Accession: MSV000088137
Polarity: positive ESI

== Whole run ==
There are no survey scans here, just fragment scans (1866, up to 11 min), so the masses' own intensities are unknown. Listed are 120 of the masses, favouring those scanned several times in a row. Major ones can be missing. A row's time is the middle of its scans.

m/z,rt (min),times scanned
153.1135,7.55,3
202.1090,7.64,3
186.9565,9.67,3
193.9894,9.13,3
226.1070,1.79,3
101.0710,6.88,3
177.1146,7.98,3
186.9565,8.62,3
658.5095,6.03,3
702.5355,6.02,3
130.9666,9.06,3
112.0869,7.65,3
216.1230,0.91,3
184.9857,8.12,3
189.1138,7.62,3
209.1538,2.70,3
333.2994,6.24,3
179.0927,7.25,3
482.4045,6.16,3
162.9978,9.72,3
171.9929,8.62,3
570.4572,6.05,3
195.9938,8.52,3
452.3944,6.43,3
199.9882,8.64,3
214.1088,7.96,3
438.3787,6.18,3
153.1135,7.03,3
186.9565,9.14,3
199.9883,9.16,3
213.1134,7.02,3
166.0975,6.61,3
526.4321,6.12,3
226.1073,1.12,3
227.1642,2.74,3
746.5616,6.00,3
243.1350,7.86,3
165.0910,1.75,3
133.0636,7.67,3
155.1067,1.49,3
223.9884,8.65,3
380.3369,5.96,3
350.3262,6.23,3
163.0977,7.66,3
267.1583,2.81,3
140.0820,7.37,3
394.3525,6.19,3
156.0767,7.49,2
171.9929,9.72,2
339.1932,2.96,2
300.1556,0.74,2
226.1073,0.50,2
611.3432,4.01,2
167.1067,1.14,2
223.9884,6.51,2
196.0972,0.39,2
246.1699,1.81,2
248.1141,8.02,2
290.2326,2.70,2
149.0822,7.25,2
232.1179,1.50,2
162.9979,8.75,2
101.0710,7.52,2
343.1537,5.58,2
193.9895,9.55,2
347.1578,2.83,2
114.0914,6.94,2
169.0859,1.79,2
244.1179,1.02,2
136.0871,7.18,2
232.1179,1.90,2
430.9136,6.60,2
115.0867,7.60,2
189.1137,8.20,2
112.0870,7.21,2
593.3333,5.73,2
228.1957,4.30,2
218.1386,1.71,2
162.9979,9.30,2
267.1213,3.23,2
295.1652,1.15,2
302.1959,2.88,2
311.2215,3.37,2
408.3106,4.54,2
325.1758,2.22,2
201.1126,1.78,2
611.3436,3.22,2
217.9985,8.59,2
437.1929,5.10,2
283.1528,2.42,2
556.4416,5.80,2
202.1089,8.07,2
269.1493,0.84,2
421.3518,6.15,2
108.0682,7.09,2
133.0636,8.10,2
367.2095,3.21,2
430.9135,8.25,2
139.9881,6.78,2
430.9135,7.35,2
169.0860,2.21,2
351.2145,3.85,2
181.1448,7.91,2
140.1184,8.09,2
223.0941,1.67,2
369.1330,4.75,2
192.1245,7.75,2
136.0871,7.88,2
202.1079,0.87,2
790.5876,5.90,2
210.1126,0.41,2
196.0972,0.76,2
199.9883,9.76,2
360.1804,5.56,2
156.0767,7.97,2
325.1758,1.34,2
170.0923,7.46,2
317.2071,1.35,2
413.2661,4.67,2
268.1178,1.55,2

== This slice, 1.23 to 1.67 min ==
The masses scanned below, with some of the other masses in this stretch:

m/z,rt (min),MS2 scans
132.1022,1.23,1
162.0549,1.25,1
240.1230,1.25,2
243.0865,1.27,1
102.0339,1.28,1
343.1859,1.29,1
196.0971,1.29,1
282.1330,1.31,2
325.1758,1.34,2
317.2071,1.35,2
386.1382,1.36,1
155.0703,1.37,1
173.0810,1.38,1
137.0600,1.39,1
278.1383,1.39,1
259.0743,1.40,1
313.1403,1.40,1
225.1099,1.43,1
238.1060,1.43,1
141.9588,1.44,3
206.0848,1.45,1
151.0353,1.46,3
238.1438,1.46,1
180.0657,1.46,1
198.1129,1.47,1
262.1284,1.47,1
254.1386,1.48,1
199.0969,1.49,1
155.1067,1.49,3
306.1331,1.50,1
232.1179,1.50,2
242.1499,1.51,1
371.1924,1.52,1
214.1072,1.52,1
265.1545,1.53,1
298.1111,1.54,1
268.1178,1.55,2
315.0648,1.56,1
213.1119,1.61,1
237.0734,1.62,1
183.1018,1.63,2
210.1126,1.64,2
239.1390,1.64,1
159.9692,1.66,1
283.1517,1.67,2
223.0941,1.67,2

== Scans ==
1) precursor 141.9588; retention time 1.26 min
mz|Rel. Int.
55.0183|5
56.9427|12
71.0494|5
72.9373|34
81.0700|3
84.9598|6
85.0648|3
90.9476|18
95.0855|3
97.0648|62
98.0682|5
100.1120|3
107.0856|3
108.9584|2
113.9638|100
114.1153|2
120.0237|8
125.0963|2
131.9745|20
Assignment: Probably not a sample metabolite as such: iron adduct ion, FeC3H4NO2+.

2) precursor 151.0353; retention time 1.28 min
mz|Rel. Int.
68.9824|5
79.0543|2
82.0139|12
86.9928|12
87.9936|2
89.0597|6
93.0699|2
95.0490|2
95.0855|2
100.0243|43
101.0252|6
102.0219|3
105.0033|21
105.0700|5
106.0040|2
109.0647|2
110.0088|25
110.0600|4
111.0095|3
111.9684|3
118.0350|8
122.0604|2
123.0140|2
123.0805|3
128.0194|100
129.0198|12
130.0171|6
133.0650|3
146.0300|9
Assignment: Probably not a sample metabolite as such: magnesium adduct ion, MgC5H7N2O2+.

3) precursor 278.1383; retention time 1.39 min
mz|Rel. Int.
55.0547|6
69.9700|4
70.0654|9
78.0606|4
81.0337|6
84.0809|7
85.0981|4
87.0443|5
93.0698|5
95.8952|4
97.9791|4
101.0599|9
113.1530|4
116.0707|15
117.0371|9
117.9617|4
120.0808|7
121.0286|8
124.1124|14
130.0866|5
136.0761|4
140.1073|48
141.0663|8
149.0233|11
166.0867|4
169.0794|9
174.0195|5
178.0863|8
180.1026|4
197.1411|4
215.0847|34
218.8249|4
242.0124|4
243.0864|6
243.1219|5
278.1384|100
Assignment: Likely formula C15H19NO4 ([M+H]+, ion C15H20NO4+).
Fragment ions:
- 278.1384 C15H20NO4+ (precursor)
- 180.1026 C10H14NO2+
- 178.0863 C10H12NO2+
- 166.0867 C9H12NO2+
- 149.0233 C8H5O3+
- 140.1073 C8H14NO+
- 136.0761 C8H10NO+
- 130.0866 C6H12NO2+
- 124.1124 C8H14N+
- 121.0286 C7H5O2+
- 120.0808 C8H10N+
- 116.0707 C5H10NO2+
- 101.0599 C5H9O2+
- 93.0698 C7H9+
- 87.0443 C4H7O2+
- 84.0809 C5H10N+
- 81.0337 C5H5O+
- 70.0654 C4H8N+
- 55.0547 C4H7+

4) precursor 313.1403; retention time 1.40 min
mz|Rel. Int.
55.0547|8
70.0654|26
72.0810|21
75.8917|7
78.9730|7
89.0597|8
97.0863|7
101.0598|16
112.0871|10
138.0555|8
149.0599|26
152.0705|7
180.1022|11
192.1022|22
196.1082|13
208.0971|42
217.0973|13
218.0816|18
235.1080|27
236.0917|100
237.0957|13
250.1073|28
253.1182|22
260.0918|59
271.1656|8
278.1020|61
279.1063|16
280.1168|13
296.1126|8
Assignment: Likely formula C14H20N2O6 ([M+H]+, ion C14H21N2O6+).
Fragment ions:
- 296.1126 C14H18NO6+
- 278.1020 C14H16NO5+
- 260.0918 C14H14NO4+
- 253.1182 C12H17N2O4+
- 250.1073 C13H16NO4+
- 236.0917 C12H14NO4+
- 235.1080 C12H15N2O3+
- 218.0816 C12H12NO3+
- 217.0973 C12H13N2O2+
- 208.0971 C11H14NO3+
- 192.1022 C11H14NO2+
- 180.1022 C10H14NO2+
- 152.0705 C8H10NO2+
- 149.0599 C9H9O2+
- 138.0555 C7H8NO2+
- 101.0598 C5H9O2+
- 89.0597 C4H9O2+
- 72.0810 C4H10N+
- 70.0654 C4H8N+
- 55.0547 C4H7+

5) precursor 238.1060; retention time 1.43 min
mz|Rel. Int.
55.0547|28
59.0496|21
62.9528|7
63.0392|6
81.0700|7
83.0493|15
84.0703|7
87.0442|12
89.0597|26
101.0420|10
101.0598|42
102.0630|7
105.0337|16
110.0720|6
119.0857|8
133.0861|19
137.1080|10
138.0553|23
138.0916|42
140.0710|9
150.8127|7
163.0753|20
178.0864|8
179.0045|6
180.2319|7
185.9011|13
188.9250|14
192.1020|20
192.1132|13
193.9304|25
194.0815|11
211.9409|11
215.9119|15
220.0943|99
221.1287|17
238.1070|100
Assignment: Losses from the precursor: CH2O2 to 192.1020, C2H5NO2 to 163.0753. By mass alone: 140.0710 C7H10NO2+, 138.0916 C8H12NO+, 138.0553 C7H8NO2+, 133.0861 C6H13O3+, 119.0857 C9H11+, 101.0598 C5H9O2+, 89.0597 C4H9O2+, 87.0442 C4H7O2+, 83.0493 C5H7O+, 81.0700 C6H9+, 59.0496 C3H7O+, 55.0547 C4H7+. Formula: undetermined. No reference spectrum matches.

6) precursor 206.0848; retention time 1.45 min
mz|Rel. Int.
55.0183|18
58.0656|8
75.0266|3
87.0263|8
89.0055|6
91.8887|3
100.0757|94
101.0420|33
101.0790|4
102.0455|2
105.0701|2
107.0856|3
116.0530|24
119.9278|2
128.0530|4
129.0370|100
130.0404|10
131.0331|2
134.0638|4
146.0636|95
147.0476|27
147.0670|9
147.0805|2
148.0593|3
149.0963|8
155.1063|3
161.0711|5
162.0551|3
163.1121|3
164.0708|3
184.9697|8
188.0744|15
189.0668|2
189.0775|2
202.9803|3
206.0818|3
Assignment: Likely formula C8H15NO3S ([M+H]+, ion C8H16NO3S+). Likely class: Carboxylic acids and derivatives.
Fragment ions:
- 188.0744 C8H14NO2S+
- 147.0476 C6H11O2S+
- 146.0636 C6H12NOS+
- 134.0638 C5H12NOS+
- 129.0370 C6H9OS+
- 128.0530 C6H10NS+
- 116.0530 C5H10NS+
- 101.0420 C5H9S+
- 100.0757 C5H10NO+
- 89.0055 C3H5OS+
- 87.0263 C4H7S+
- 58.0656 C3H8N+
- 55.0183 C3H3O+
Ranked candidates for C8H15NO3S [M+H]+:
- 3-[(2R)-2-acetamidopropyl]sulfanylpropanoic acid, CC(=O)NC(C)CSCCC(=O)O: 0.12
- 3-(3-acetamidopropylsulfanyl)propanoic acid, CC(=O)NCCCSCCC(=O)O: 0.08
- not listed: 0.80

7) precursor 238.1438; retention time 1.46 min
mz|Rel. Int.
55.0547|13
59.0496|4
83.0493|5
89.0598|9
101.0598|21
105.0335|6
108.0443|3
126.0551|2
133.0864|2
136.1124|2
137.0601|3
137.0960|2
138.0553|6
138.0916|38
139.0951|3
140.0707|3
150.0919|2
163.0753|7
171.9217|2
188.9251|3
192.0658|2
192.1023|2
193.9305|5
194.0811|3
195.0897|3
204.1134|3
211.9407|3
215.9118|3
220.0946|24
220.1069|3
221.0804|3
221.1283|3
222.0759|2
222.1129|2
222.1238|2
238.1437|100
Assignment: Ion formula probably C13H20NO3+. A better scan would help confirm this.
Fragment ions:
- 238.1437 C13H20NO3+ (precursor)
- 222.1129 C12H16NO3+
- 194.0811 C10H12NO3+
- 192.1023 C11H14NO2+
- 163.0753 C10H11O2+
- 150.0919 C9H12NO+
- 140.0707 C7H10NO2+
- 138.0916 C8H12NO+
- 138.0553 C7H8NO2+
- 137.0960 C9H13O+
- 137.0601 C8H9O2+
- 136.1124 C9H14N+
- 126.0551 C6H8NO2+
- 108.0443 C6H6NO+
- 105.0335 C7H5O+
- 101.0598 C5H9O2+
- 83.0493 C5H7O+
- 59.0496 C3H7O+
- 55.0547 C4H7+
Ranked candidates for C13H19NO3 [M+H]+:
- CC=C(C)C(=O)OCC1=CCN2CCC(O)C12: 0.11
- C=CN1CCC(CCOC(=O)C(C)=CC)C1=O: 0.04
- 7-Angelylretronecine, CC=C(C)C(=O)OC1CCN2CC=C(CO)C12: 0.03
- not listed: 0.82

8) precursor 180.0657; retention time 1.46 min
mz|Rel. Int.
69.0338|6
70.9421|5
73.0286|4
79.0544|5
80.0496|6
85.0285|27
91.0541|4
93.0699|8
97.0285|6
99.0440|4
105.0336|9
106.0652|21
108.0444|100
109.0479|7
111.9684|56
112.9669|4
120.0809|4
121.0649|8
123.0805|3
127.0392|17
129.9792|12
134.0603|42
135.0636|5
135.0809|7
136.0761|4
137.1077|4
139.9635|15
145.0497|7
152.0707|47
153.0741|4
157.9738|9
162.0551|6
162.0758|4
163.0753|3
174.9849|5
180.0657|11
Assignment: Composition C9H10NO3+; not identified further.
Fragment ions:
- 180.0657 C9H10NO3+ (precursor)
- 162.0551 C9H8NO2+
- 152.0707 C8H10NO2+
- 136.0761 C8H10NO+
- 134.0603 C8H8NO+
- 127.0392 C6H7O3+
- 121.0649 C8H9O+
- 108.0444 C6H6NO+
- 106.0652 C7H8N+
- 105.0336 C7H5O+
- 97.0285 C5H5O2+
- 93.0699 C7H9+
- 85.0285 C4H5O2+
- 80.0496 C5H6N+
- 79.0544 C6H7+
- 69.0338 C4H5O+
Ranked candidates:
- 2-[2-formyl-5-(hydroxymethyl)pyrrol-1-yl]propanoic acid, CC(C(=O)O)n1c(C=O)ccc1CO as [M+H-H2O]+ (in silico): 0.09
- CC1C(=O)OCc2ccc(C=O)n21 as [M+H]+: 0.08
- not listed: 0.83

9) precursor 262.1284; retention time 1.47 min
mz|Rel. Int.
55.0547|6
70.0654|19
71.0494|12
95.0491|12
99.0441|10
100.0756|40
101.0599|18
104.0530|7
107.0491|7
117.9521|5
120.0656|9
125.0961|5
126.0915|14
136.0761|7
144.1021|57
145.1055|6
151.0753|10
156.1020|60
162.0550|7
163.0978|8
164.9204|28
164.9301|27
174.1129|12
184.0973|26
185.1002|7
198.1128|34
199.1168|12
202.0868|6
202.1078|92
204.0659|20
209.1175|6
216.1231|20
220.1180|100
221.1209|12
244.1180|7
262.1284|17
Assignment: Likely formula C11H19NO6 ([M+H]+, ion C11H20NO6+).
Fragment ions:
- 262.1284 C11H20NO6+ (precursor)
- 244.1180 C11H18NO5+
- 220.1180 C9H18NO5+
- 216.1231 C10H18NO4+
- 202.1078 C9H16NO4+
- 198.1128 C10H16NO3+
- 184.0973 C9H14NO3+
- 174.1129 C8H16NO3+
- 162.0550 C9H8NO2+
- 156.1020 C8H14NO2+
- 151.0753 C9H11O2+
- 144.1021 C7H14NO2+
- 136.0761 C8H10NO+
- 126.0915 C7H12NO+
- 125.0961 C8H13O+
- 120.0656 C4H10NO3+
- 107.0491 C7H7O+
- 101.0599 C5H9O2+
- 100.0756 C5H10NO+
- 99.0441 C5H7O2+
- 95.0491 C6H7O+
- 71.0494 C4H7O+
- 70.0654 C4H8N+
- 55.0547 C4H7+

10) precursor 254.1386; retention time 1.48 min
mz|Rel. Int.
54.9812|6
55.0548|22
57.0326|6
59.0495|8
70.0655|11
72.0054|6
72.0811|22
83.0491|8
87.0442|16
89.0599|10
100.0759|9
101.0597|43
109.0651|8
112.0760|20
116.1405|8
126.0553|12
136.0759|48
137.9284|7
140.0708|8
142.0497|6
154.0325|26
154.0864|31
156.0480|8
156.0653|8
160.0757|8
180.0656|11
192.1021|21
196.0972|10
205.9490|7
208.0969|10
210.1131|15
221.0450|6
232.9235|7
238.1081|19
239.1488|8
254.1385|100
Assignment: Ion formula probably C13H20NO4+.
Fragment ions:
- 254.1385 C13H20NO4+ (precursor)
- 238.1081 C12H16NO4+
- 210.1131 C11H16NO3+
- 208.0969 C11H14NO3+
- 196.0972 C10H14NO3+
- 192.1021 C11H14NO2+
- 180.0656 C9H10NO3+
- 160.0757 C10H10NO+
- 156.0653 C7H10NO3+
- 154.0864 C8H12NO2+
- 142.0497 C6H8NO3+
- 140.0708 C7H10NO2+
- 136.0759 C8H10NO+
- 126.0553 C6H8NO2+
- 112.0760 C6H10NO+
- 109.0651 C7H9O+
- 101.0597 C5H9O2+
- 100.0759 C5H10NO+
- 89.0599 C4H9O2+
- 87.0442 C4H7O2+
- 83.0491 C5H7O+
- 72.0811 C4H10N+
- 70.0655 C4H8N+
- 59.0495 C3H7O+
- 57.0326 C3H5O+
- 55.0548 C4H7+

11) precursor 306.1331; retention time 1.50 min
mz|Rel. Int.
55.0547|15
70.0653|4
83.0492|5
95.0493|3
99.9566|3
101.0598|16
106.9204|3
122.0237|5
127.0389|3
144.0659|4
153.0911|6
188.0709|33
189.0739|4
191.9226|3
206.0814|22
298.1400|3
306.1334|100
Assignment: Ion formula probably C16H20NO5+.
Fragment ions:
- 306.1334 C16H20NO5+ (precursor)
- 206.0814 C11H12NO3+
- 188.0709 C11H10NO2+
- 153.0911 C9H13O2+
- 144.0659 C6H10NO3+
- 127.0389 C6H7O3+
- 122.0237 C6H4NO2+
- 101.0598 C5H9O2+
- 95.0493 C6H7O+
- 83.0492 C5H7O+
- 70.0653 C4H8N+
- 55.0547 C4H7+

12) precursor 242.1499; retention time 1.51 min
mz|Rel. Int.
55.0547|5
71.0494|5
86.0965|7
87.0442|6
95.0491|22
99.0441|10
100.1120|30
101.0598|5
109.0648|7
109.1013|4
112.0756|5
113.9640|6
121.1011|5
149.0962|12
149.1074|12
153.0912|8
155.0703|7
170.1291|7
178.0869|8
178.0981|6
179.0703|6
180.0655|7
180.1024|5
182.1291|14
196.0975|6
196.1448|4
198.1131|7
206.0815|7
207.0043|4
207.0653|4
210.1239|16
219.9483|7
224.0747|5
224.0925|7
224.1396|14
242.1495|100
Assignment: Likely formula C11H19N3O3 ([M+H]+, ion C11H20N3O3+).
Fragment ions:
- 242.1495 C11H20N3O3+ (precursor)
- 224.1396 C11H18N3O2+
- 210.1239 C10H16N3O2+
- 198.1131 C10H16NO3+
- 196.1448 C10H18N3O+
- 196.0975 C10H14NO3+
- 182.1291 C9H16N3O+
- 180.1024 C10H14NO2+
- 178.0981 C9H12N3O+
- 178.0869 C10H12NO2+
- 170.1291 C8H16N3O+
- 155.0703 C8H11O3+
- 153.0912 C9H13O2+
- 149.1074 C9H13N2+
- 149.0962 C10H13O+
- 121.1011 C9H13+
- 112.0756 C6H10NO+
- 109.1013 C8H13+
- 109.0648 C7H9O+
- 101.0598 C5H9O2+
- 100.1120 C6H14N+
- 99.0441 C5H7O2+
- 95.0491 C6H7O+
- 87.0442 C4H7O2+
- 86.0965 C5H12N+
- 71.0494 C4H7O+
- 55.0547 C4H7+

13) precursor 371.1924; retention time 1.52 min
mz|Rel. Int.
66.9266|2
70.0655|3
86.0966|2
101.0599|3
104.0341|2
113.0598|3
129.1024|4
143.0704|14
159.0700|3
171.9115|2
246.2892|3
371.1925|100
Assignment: By mass alone: 143.0704 C7H11O3+, 129.1024 C6H13N2O+, 113.0598 C6H9O2+, 104.0341 C3H6NO3+, 101.0599 C5H9O2+, 86.0966 C5H12N+, 70.0655 C4H8N+. Ranked ion formulas (unconfirmed): C16H27N4O6+ 0.40. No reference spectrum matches.

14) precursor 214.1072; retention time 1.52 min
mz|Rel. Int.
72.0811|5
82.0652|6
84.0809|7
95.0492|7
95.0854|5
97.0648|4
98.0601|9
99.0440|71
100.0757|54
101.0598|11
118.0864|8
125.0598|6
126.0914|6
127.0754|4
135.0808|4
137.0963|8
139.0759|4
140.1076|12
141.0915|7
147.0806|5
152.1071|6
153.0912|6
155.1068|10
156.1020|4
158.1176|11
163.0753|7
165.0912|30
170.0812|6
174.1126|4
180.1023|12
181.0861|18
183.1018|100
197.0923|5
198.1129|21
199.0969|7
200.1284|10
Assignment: Ion formula probably C10H16NO4+.

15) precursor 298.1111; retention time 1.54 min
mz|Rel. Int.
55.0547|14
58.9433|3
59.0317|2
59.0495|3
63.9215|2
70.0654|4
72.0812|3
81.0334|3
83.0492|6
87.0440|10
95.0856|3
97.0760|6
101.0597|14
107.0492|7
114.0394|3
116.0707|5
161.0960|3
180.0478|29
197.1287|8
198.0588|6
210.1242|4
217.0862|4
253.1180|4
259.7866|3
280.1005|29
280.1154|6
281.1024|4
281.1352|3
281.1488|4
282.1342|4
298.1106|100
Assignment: Ion formula probably C14H20NO4S+.
Fragment ions:
- 298.1106 C14H20NO4S+ (precursor)
- 280.1005 C14H18NO3S+
- 217.0862 C13H13O3+
- 210.1242 C12H18O3+•
- 198.0588 C9H12NO2S+
- 180.0478 C9H10NOS+
- 161.0960 C11H13O+
- 116.0707 C5H10NO2+
- 107.0492 C7H7O+
- 101.0597 C5H9O2+
- 95.0856 C7H11+
- 87.0440 C4H7O2+
- 83.0492 C5H7O+
- 81.0334 C5H5O+
- 72.0812 C4H10N+
- 70.0654 C4H8N+
- 59.0495 C3H7O+
- 55.0547 C4H7+

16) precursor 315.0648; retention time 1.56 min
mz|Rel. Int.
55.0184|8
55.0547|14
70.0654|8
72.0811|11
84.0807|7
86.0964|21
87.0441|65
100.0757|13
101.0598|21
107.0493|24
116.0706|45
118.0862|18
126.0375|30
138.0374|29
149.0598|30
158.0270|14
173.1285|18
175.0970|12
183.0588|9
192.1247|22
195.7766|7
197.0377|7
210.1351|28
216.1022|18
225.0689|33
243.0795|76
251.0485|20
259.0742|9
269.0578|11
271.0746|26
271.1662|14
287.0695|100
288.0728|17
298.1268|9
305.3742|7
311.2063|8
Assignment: Likely formula C12H14N2O6S ([M+H]+, ion C12H15N2O6S+).
Fragment ions:
- 287.0695 C11H15N2O5S+
- 271.0746 C11H15N2O4S+
- 259.0742 C10H15N2O4S+
- 251.0485 C11H11N2O3S+
- 243.0795 C10H15N2O3S+
- 225.0689 C10H13N2O2S+
- 197.0377 C8H9N2O2S+
- 183.0588 C8H11N2OS+
- 158.0270 C6H8NO2S+
- 149.0598 C9H9O2+
- 138.0374 C7H8NS+
- 126.0375 C6H8NS+
- 116.0706 C5H10NO2+
- 107.0493 C7H7O+
- 101.0598 C5H9O2+
- 100.0757 C5H10NO+
- 87.0441 C4H7O2+
- 84.0807 C5H10N+
- 72.0811 C4H10N+
- 70.0654 C4H8N+
- 55.0547 C4H7+
- 55.0184 C3H3O+

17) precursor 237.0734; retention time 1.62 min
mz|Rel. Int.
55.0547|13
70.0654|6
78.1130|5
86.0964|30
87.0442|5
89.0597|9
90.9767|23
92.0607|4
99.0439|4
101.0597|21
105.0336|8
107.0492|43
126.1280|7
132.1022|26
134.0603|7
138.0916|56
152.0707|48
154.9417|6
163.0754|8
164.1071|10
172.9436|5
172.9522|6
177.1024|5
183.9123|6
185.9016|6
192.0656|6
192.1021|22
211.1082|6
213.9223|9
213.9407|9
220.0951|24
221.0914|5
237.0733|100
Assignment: By mass alone: 132.1022 C6H14NO2+, 107.0492 C7H7O+, 101.0597 C5H9O2+, 99.0439 C5H7O2+, 89.0597 C4H9O2+, 87.0442 C4H7O2+, 86.0964 C5H12N+, 70.0654 C4H8N+, 55.0547 C4H7+. Formula: undetermined. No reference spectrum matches.

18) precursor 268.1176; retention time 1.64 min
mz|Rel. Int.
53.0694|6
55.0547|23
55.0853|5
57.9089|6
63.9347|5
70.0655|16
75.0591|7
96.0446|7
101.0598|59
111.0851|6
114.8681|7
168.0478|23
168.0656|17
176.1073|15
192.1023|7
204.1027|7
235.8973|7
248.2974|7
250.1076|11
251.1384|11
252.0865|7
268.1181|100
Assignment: Ion formula probably C13H18NO5+.
Fragment ions:
- 268.1181 C13H18NO5+ (precursor)
- 252.0865 C12H14NO5+
- 250.1076 C13H16NO4+
- 204.1027 C12H14NO2+
- 192.1023 C11H14NO2+
- 176.1073 C11H14NO+
- 168.0656 C8H10NO3+
- 101.0598 C5H9O2+
- 96.0446 C5H6NO+
- 70.0655 C4H8N+
- 55.0547 C4H7+

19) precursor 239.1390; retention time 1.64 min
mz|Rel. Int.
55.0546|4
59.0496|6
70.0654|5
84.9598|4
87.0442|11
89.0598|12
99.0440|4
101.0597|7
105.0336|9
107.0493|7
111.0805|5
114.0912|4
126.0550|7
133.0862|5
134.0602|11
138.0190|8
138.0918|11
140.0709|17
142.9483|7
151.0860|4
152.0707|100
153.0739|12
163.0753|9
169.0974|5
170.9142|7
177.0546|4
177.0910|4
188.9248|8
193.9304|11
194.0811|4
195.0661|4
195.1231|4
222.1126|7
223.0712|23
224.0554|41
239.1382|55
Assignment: Ion formula probably C12H19N2O3+.
Fragment ions:
- 239.1382 C12H19N2O3+ (precursor)
- 222.1126 C12H16NO3+
- 194.0811 C10H12NO3+
- 177.0910 C11H13O2+
- 169.0974 C8H13N2O2+
- 163.0753 C10H11O2+
- 152.0707 C8H10NO2+
- 151.0860 C8H11N2O+
- 140.0709 C7H10NO2+
- 138.0918 C8H12NO+
- 138.0190 C6H4NO3+
- 134.0602 C8H8NO+
- 126.0550 C6H8NO2+
- 111.0805 C7H11O+
- 107.0493 C7H7O+
- 105.0336 C7H5O+
- 101.0597 C5H9O2+
- 99.0440 C5H7O2+
- 87.0442 C4H7O2+
- 70.0654 C4H8N+
- 59.0496 C3H7O+
- 55.0546 C4H7+

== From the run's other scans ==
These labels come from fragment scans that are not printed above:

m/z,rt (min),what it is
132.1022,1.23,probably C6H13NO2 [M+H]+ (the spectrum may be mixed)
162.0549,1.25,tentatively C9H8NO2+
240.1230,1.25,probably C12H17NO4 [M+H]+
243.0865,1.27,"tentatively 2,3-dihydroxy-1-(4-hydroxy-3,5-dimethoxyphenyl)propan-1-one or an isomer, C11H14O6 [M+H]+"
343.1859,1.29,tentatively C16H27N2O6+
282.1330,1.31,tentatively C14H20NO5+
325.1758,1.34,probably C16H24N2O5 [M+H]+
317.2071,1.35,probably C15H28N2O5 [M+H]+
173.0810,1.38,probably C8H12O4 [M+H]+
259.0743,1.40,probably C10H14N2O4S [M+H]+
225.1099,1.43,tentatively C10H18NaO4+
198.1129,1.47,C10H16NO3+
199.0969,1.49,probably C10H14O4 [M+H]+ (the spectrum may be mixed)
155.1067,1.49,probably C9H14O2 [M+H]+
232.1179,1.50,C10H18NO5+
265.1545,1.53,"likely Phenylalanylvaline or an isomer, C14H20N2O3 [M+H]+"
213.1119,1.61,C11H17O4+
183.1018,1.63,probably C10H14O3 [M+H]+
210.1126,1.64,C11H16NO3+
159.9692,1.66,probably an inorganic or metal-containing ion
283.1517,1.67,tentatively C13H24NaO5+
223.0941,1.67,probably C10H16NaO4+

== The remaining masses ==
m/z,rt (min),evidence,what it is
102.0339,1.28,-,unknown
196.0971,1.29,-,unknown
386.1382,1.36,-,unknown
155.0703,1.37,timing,probably [M+H-H2O]+ of the molecule that gives 173.0810 (C8H12O4)
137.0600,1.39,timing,probably [M+H-2H2O]+ of the molecule that gives 173.0810 (C8H12O4)
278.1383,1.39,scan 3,probably C15H19NO4 [M+H]+
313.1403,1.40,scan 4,probably C14H20N2O6 [M+H]+
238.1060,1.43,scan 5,unknown
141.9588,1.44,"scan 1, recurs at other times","probably an iron adduct ion (perhaps background, or a peak's tail)"
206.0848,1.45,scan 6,probably C8H15NO3S [M+H]+
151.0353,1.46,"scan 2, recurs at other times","probably a magnesium adduct ion (perhaps background, or a peak's tail)"
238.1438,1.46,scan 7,tentatively C13H20NO3+
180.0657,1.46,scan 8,C9H10NO3+
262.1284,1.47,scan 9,probably C11H19NO6 [M+H]+
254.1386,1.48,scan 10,tentatively C13H20NO4+
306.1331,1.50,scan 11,tentatively C16H20NO5+
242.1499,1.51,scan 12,probably C11H19N3O3 [M+H]+
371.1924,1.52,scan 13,unknown
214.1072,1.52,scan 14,tentatively C10H16NO4+
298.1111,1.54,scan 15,tentatively C14H20NO4S+
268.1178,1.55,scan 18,tentatively C13H18NO5+
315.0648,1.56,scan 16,probably C12H14N2O6S [M+H]+
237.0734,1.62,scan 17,unknown
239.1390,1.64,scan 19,tentatively C12H19N2O3+

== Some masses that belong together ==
- At 1.38 min, 3 masses probably come from one molecule, C8H12O4: 173.0810 [M+H]+, 155.0703 [M+H-H2O]+ and 137.0600 [M+H-2H2O]+.